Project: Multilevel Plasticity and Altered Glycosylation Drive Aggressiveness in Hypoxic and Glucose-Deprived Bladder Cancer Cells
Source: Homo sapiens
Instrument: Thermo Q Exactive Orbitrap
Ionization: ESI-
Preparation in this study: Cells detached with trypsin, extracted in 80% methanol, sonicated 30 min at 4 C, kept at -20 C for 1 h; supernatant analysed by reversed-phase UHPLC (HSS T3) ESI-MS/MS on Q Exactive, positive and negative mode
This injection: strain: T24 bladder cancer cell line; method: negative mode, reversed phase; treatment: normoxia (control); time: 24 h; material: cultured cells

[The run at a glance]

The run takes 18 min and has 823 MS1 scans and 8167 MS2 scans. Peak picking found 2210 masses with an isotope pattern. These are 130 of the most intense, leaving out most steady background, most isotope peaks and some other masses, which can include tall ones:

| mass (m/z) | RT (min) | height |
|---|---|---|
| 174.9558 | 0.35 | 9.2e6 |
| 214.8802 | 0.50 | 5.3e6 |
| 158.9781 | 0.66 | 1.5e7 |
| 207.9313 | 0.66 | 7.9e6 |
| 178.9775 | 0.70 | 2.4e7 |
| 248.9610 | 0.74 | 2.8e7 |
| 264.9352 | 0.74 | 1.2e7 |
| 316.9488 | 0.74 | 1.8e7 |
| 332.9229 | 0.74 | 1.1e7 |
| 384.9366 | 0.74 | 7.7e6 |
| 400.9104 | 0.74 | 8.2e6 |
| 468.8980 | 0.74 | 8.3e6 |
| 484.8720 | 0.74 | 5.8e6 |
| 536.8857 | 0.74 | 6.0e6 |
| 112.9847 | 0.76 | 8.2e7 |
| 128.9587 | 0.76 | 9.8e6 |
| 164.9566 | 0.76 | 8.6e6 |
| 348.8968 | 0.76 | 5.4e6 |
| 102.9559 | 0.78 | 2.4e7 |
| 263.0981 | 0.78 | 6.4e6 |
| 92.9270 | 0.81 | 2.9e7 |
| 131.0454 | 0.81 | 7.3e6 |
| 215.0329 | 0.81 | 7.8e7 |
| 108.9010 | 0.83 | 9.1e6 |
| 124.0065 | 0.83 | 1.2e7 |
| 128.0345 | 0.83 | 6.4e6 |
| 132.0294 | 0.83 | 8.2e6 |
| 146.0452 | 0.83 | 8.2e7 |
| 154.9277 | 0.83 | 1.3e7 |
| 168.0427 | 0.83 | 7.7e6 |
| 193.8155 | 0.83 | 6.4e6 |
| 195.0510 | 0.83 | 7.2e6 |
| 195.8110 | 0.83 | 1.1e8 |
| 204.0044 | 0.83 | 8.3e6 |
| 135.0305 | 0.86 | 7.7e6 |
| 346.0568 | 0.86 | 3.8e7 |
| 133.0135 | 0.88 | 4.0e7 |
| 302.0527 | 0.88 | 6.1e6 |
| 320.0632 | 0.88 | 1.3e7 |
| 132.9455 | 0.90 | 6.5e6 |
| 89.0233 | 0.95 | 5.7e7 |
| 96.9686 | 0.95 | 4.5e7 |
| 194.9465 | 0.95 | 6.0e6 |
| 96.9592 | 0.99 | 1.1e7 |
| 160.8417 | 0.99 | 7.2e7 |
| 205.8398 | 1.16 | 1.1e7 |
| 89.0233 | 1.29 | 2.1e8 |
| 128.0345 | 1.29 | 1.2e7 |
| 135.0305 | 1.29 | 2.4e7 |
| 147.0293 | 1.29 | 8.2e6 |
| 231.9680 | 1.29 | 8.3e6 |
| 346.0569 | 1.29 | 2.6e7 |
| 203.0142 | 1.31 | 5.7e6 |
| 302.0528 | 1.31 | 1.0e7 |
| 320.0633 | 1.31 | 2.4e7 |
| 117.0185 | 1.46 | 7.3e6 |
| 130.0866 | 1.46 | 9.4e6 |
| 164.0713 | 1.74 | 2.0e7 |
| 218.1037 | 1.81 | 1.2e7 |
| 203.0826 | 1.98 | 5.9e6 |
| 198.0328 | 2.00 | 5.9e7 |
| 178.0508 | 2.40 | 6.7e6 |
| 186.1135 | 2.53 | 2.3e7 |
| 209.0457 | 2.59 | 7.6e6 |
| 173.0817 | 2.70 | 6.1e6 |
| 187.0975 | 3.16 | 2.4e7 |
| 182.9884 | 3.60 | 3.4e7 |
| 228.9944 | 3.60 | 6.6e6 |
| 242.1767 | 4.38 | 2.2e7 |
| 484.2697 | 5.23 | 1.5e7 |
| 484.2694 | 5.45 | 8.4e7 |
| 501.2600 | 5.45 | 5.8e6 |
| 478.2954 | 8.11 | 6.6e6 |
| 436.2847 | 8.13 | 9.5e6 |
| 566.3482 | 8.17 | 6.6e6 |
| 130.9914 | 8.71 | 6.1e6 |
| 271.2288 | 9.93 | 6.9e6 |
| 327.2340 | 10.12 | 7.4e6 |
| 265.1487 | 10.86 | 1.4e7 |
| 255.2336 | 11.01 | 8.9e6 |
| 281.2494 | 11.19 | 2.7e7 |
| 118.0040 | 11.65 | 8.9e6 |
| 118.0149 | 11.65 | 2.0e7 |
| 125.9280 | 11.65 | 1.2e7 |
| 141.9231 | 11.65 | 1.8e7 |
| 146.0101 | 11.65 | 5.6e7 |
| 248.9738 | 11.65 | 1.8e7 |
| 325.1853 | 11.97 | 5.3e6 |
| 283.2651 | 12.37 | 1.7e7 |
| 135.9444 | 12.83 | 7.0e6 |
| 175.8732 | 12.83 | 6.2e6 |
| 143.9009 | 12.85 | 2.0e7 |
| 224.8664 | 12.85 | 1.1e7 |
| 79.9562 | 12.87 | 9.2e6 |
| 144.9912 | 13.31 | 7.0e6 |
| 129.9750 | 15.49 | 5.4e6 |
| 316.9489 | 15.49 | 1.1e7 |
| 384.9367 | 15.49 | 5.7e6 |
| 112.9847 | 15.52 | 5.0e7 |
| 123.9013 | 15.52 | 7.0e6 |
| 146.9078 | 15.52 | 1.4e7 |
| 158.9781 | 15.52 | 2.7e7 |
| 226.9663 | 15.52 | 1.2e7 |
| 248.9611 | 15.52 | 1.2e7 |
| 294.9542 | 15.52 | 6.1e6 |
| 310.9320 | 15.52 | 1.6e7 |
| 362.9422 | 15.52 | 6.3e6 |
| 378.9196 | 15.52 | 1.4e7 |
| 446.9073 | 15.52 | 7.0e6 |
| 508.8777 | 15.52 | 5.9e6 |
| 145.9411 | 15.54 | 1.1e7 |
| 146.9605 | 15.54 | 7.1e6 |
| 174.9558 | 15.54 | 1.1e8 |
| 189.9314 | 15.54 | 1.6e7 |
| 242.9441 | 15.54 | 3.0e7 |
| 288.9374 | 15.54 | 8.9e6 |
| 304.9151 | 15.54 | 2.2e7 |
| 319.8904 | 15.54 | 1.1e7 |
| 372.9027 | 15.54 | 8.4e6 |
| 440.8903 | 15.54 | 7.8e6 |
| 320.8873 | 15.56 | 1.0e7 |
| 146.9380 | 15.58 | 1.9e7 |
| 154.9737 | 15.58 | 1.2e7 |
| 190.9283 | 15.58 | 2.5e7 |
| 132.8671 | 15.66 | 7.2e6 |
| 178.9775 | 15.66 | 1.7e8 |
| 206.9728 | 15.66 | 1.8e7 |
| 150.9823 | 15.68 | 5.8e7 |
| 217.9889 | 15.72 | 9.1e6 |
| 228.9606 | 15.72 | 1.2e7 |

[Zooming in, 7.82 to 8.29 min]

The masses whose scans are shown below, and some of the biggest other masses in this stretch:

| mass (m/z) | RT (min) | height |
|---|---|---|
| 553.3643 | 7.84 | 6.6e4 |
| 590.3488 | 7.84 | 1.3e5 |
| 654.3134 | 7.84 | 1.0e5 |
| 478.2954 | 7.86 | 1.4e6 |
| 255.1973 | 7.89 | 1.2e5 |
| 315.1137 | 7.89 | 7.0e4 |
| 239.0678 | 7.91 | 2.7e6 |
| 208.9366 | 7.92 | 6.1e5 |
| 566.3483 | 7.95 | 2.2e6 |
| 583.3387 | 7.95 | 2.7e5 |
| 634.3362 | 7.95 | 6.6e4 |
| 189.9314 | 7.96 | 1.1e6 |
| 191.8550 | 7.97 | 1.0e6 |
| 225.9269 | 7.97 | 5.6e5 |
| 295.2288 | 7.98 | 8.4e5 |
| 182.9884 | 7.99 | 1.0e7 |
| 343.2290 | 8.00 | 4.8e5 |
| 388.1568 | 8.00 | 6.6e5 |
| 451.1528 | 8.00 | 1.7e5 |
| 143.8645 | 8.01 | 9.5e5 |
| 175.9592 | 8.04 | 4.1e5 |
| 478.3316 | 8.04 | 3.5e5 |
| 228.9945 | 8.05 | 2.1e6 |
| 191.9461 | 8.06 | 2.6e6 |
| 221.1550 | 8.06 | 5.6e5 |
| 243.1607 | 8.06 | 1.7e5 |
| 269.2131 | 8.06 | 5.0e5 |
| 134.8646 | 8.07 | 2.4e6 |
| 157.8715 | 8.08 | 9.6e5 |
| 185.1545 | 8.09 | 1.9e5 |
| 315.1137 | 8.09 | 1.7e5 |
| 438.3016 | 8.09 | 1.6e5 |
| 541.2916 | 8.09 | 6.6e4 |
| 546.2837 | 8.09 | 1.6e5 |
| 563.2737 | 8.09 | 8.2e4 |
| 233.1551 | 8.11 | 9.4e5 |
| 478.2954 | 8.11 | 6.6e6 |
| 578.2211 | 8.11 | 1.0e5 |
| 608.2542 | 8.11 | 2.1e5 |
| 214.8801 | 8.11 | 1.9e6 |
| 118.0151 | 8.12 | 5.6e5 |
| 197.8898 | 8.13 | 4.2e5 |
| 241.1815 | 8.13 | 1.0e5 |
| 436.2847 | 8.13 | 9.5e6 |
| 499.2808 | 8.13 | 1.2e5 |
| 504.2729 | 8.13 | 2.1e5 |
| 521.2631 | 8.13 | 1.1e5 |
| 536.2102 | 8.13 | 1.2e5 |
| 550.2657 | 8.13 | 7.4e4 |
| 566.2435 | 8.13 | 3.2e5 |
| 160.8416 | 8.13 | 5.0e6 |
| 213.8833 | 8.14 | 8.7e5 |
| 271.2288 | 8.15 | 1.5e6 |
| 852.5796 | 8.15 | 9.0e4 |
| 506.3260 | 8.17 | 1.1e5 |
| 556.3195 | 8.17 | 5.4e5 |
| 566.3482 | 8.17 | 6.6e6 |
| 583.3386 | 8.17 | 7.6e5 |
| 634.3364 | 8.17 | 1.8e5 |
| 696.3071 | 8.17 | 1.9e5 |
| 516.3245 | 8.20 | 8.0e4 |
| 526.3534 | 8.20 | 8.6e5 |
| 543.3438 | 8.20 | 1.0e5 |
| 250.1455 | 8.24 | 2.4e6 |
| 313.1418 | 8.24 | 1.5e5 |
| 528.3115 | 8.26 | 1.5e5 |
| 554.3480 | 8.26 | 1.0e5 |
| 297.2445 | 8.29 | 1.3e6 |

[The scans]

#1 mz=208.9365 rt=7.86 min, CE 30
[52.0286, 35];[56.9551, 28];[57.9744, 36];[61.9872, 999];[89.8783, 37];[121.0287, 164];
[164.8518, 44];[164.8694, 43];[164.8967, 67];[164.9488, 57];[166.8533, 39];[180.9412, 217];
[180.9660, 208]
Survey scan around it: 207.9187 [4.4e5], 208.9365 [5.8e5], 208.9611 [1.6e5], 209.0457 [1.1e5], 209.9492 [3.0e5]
Reads as inorganic or metal-containing ion. (p = 0.80)

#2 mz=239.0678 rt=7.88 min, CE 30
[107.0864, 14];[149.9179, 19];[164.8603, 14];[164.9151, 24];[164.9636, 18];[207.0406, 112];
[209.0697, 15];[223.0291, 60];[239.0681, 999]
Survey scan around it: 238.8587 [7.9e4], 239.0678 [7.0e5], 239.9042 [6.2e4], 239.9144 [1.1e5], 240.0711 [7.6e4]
Ion formula C10H11N2O5-; adduct and structure open.

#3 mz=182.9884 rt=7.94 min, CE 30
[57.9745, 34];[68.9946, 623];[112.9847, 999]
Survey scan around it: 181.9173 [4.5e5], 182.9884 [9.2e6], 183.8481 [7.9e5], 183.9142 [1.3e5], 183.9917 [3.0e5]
Ion formula C3HF6O2-; adduct and structure open. (p = 0.92).
Fragment ions:
  m/z 68.9946 CF3- (C2HF3O2 lost)
  m/z 112.9847 C2F3O2- (CHF3 lost)

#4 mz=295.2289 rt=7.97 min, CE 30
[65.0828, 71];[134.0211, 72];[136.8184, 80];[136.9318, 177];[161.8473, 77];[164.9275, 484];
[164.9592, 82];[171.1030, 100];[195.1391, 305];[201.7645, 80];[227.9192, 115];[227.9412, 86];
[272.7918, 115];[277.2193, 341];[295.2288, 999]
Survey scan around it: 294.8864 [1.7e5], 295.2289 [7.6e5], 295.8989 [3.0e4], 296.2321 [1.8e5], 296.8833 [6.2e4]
C18H31O3-; most likely C18H32O3 as [M-H]-. No structure assigned.

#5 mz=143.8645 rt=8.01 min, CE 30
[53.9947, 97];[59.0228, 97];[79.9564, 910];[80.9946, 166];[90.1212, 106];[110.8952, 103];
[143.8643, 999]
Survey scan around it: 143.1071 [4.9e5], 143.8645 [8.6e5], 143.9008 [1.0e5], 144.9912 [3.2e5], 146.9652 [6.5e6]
Reads as inorganic or metal-containing ion. A better scan would help confirm this. (p = 0.77)

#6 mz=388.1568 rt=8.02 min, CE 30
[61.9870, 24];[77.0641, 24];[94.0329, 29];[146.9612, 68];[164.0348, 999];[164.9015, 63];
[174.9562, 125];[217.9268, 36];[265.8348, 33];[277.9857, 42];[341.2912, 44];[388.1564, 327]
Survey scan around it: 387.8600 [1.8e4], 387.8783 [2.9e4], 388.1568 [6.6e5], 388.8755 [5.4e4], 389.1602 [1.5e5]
Formula candidates: C16H26N3O6S-, score 0.09.

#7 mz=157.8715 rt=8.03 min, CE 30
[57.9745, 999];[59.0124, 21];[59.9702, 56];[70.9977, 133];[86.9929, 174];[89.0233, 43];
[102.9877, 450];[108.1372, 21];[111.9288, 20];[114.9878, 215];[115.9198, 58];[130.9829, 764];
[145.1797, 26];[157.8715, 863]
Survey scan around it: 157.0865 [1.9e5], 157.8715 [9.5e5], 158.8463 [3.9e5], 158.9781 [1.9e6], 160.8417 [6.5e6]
Reads as inorganic or metal-containing ion. (p = 0.80)

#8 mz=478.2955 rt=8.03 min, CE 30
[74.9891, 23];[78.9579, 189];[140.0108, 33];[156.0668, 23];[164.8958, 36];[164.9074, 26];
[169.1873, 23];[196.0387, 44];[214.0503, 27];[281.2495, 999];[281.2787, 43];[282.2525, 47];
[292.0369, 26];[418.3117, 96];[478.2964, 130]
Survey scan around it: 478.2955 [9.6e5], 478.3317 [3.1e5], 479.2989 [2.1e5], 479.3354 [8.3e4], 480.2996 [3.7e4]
[M-H]- of LPE 18:1, C23H46NO7P (rule-based lipid annotation).
Fragment ions:
  m/z 78.9579 O3P-
  m/z 281.2495 C18H33O2- (C5H12NO5P lost)
  m/z 478.2964 C23H45NO7P- precursor

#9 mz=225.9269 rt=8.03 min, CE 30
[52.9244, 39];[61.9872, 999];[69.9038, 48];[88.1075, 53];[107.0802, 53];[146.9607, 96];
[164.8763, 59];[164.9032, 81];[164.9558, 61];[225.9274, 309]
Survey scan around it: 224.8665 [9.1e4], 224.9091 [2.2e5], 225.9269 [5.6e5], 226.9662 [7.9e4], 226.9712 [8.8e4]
Reads as inorganic or metal-containing ion. A better scan would help confirm this. (p = 0.78)

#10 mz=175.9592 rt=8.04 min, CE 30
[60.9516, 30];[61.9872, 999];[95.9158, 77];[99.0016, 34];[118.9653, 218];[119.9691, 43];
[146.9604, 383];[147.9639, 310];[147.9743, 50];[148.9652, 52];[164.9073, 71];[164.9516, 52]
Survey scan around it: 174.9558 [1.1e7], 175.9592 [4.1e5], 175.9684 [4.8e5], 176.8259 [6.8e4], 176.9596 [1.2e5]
Reads as inorganic or metal-containing ion. (p = 0.80) The spectrum may be mixed.

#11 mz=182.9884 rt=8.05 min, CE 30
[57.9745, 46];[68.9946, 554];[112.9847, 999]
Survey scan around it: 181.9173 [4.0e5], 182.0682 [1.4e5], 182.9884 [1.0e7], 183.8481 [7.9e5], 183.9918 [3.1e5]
Ion formula C3HF6O2-; adduct and structure open. (p = 0.99). Likely class: Organooxygen compounds.
Fragment ions:
  m/z 68.9946 CF3- (C2HF3O2 lost)
  m/z 112.9847 C2F3O2- (CHF3 lost)

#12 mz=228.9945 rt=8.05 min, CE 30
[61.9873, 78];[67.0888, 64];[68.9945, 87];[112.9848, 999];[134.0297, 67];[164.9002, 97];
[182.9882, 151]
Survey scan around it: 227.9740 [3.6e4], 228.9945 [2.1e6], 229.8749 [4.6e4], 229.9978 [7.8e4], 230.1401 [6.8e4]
Ion formula C4H3F6O4-; adduct and structure open. (p = 0.95).
Fragment ions:
  m/z 68.9945 CF3- (C3H3F3O4 lost)
  m/z 112.9848 C2F3O2- (C2H3F3O2 lost)
  m/z 182.9882 C3HF6O2- (CH2O2 lost)

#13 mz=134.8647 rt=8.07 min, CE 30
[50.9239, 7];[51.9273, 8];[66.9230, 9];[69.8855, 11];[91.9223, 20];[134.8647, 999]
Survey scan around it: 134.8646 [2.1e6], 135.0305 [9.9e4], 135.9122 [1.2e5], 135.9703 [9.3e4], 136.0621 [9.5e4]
Reads as inorganic or metal-containing ion. (p = 0.65)

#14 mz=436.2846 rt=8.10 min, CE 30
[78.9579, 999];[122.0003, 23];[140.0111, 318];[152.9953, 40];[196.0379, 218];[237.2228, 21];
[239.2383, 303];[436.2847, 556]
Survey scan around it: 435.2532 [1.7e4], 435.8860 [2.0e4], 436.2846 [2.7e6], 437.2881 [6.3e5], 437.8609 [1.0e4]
Ion formula C21H43NO6P-; adduct and structure open. (p = 1.00). Likely class: Glycerophospholipids.
Fragment ions:
  m/z 78.9579 O3P-
  m/z 140.0111 C2H7NO4P-
  m/z 239.2383 C16H31O- (C5H12NO5P lost)
  m/z 436.2847 C21H43NO6P- precursor

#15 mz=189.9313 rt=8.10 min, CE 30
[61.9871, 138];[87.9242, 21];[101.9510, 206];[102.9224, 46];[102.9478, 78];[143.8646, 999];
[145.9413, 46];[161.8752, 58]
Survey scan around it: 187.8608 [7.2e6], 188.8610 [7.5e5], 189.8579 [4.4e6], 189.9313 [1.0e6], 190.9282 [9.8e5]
Reads as inorganic or metal-containing ion. (p = 0.80) The spectrum may be mixed.

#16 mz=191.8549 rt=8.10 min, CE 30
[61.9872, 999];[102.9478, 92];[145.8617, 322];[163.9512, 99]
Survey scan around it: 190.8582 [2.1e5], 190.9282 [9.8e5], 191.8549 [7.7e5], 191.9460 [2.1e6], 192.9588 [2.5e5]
Reads as inorganic or metal-containing ion. (p = 0.80) The spectrum may be mixed.

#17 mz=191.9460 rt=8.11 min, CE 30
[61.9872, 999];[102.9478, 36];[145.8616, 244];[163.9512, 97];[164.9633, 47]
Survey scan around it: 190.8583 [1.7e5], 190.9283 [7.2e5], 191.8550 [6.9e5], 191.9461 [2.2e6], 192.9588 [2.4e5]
Reads as inorganic or metal-containing ion. (p = 0.80)

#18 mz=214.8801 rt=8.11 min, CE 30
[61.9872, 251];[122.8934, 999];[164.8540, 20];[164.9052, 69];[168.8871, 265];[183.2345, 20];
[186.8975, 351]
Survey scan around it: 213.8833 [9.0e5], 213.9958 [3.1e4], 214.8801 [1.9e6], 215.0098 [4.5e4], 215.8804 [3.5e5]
Reads as inorganic or metal-containing ion. (p = 0.80)

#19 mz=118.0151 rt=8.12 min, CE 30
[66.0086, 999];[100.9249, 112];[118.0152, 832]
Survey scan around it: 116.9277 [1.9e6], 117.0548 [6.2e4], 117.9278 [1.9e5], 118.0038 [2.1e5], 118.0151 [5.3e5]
Tentative composition C3H4NO4-. A better scan would help confirm this.

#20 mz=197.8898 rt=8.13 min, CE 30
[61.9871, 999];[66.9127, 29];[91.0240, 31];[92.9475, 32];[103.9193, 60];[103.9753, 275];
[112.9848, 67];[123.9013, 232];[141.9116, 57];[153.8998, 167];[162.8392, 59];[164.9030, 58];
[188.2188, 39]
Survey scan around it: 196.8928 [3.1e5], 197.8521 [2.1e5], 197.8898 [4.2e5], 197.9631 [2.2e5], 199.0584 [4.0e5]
Reads as inorganic or metal-containing ion. (p = 0.80) The spectrum may be mixed.

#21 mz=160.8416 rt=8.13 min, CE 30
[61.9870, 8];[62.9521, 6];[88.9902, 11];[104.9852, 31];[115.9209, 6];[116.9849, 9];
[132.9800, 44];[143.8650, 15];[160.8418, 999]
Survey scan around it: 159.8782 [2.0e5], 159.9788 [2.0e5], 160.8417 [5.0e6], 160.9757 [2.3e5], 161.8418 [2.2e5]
Reads as inorganic or metal-containing ion. (p = 0.80)

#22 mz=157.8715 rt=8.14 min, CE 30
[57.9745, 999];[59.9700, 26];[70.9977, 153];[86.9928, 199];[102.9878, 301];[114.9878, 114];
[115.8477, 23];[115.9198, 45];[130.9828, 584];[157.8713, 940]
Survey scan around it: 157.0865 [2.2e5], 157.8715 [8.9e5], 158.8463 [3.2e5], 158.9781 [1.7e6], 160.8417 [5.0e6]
Reads as inorganic or metal-containing ion. (p = 0.80)

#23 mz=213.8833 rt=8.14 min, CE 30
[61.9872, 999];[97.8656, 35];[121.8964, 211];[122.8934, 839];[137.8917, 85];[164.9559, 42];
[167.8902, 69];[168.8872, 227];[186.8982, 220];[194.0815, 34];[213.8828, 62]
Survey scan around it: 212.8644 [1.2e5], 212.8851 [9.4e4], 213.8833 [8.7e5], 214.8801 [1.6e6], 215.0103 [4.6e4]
Reads as inorganic or metal-containing ion. (p = 0.80)

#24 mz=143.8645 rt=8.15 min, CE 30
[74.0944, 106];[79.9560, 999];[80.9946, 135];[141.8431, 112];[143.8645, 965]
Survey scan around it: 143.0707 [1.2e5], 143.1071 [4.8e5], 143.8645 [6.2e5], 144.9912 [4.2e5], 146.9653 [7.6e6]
Reads as inorganic or metal-containing ion. (p = 0.65) The spectrum may be mixed.

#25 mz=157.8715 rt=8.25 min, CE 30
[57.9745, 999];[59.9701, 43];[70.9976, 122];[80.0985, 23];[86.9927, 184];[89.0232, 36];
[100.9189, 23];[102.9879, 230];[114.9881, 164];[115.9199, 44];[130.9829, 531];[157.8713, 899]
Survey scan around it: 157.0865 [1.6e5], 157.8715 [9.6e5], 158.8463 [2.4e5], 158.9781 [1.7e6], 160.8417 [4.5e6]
Reads as inorganic or metal-containing ion. (p = 0.80)

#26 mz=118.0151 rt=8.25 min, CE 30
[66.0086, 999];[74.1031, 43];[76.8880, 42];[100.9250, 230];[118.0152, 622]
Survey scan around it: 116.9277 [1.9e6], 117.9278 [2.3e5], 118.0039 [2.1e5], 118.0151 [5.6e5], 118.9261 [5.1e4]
Tentative composition C3H4NO4-.

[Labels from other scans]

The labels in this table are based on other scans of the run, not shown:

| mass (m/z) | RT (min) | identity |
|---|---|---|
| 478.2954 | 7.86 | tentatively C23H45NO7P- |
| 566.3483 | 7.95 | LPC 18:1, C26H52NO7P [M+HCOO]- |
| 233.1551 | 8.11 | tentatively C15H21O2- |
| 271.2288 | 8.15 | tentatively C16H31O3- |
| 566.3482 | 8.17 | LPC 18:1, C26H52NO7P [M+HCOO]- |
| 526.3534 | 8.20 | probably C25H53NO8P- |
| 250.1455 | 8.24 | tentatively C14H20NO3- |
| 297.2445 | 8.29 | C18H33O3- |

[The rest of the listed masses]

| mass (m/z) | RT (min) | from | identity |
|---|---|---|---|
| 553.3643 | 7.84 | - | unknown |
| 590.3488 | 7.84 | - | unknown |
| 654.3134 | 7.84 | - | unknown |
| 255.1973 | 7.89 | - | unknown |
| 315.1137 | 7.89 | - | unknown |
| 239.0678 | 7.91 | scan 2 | probably C10H11N2O5- |
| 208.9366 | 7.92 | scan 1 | probably an inorganic or metal-containing ion |
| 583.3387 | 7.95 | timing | probably [M+NO3]- of the molecule that gives 566.3483 (LPC 18:1) |
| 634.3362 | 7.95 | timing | probably [M+HCOO+HCOONa]- of the molecule that gives 566.3483 (LPC 18:1) |
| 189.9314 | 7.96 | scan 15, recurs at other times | probably an inorganic or metal-containing ion (perhaps background, or a peak's tail) |
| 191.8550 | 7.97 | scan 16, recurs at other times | probably an inorganic or metal-containing ion (perhaps background, or a peak's tail) |
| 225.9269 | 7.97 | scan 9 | probably an inorganic or metal-containing ion |
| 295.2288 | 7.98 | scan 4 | probably C18H32O3 [M-H]- |
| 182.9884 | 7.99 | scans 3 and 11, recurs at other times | C3HF6O2- (perhaps background, or a peak's tail) |
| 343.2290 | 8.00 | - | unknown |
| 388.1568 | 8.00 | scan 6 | unknown |
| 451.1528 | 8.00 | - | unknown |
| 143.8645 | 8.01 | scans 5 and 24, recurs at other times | probably an inorganic or metal-containing ion (perhaps background, or a peak's tail) |
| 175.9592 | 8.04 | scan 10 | probably an inorganic or metal-containing ion |
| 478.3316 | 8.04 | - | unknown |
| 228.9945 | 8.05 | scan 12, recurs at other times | C4H3F6O4- (perhaps background, or a peak's tail) |
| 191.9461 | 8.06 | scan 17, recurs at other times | probably an inorganic or metal-containing ion (perhaps background, or a peak's tail) |
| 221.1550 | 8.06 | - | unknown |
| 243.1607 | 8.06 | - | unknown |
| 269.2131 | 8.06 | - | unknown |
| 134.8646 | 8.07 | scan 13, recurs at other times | probably an inorganic or metal-containing ion (perhaps background, or a peak's tail) |
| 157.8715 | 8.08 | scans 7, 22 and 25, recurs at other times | probably an inorganic or metal-containing ion (perhaps background, or a peak's tail) |
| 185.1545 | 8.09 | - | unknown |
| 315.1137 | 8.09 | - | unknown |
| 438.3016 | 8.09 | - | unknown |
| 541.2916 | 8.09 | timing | probably [M+NO3]- of the molecule that gives 478.2954 (LPE 18:1) |
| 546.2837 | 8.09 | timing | probably [M-H+HCOONa]- of the molecule that gives 478.2954 (LPE 18:1) |
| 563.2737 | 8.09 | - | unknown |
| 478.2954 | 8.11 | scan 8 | LPE 18:1, C23H46NO7P [M-H]- |
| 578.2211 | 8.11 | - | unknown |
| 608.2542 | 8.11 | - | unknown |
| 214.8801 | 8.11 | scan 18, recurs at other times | probably an inorganic or metal-containing ion (perhaps background, or a peak's tail) |
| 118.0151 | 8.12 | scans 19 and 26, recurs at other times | tentatively C3H4NO4- (perhaps background, or a peak's tail) |
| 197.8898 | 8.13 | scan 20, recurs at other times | probably an inorganic or metal-containing ion (perhaps background, or a peak's tail) |
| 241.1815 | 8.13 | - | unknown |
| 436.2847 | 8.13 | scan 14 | C21H43NO6P-, which with 499.2808 and 504.2729 fits [M-H]- of C21H44NO6P |
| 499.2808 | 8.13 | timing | probably [M+NO3]- of the molecule that gives 436.2847 (C21H44NO6P) |
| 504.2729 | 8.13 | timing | probably [M-H+HCOONa]- of the molecule that gives 436.2847 (C21H44NO6P) |
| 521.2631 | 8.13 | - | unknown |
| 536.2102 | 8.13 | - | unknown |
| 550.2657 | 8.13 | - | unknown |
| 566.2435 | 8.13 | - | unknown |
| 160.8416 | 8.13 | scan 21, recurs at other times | probably an inorganic or metal-containing ion (perhaps background, or a peak's tail) |
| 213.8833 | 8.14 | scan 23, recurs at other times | probably an inorganic or metal-containing ion (perhaps background, or a peak's tail) |
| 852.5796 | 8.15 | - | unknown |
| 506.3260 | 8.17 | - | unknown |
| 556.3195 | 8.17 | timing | probably [M+Cl]- of the molecule that gives 566.3482 (LPC 18:1) |
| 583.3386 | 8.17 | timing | probably [M+NO3]- of the molecule that gives 566.3482 (LPC 18:1) |
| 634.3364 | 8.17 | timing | probably [M+HCOO+HCOONa]- of the molecule that gives 566.3482 (LPC 18:1) |
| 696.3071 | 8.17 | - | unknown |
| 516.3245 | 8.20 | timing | probably [M+Cl]- of the molecule that gives 526.3534 (C24H52NO6P) |
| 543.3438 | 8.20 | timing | probably [M+NO3]- of the molecule that gives 526.3534 (C24H52NO6P) |
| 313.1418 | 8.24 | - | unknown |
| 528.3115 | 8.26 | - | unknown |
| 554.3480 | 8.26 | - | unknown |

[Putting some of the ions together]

- At 7.95 min, 3 masses probably come from one molecule, LPC 18:1 (C26H52NO7P): 566.3483 [M+HCOO]-, 583.3387 [M+NO3]- and 634.3362 [M+HCOO+HCOONa]-.
- At 8.11 min, 3 masses probably come from one molecule, LPE 18:1 (C23H46NO7P): 478.2954 [M-H]-, 541.2916 [M+NO3]- and 546.2837 [M-H+HCOONa]-.
- At 8.13 min, 3 masses probably come from one molecule, C21H44NO6P: 436.2847 [M-H]-, 499.2808 [M+NO3]- and 504.2729 [M-H+HCOONa]-.
- At 8.17 min, 4 masses probably come from one molecule, LPC 18:1 (C26H52NO7P): 566.3482 [M+HCOO]-, 556.3195 [M+Cl]-, 583.3386 [M+NO3]- and 634.3364 [M+HCOO+HCOONa]-.
- At 8.20 min, 3 masses probably come from one molecule, C24H52NO6P: 526.3534 [M+HCOO]-, 516.3245 [M+Cl]- and 543.3438 [M+NO3]-.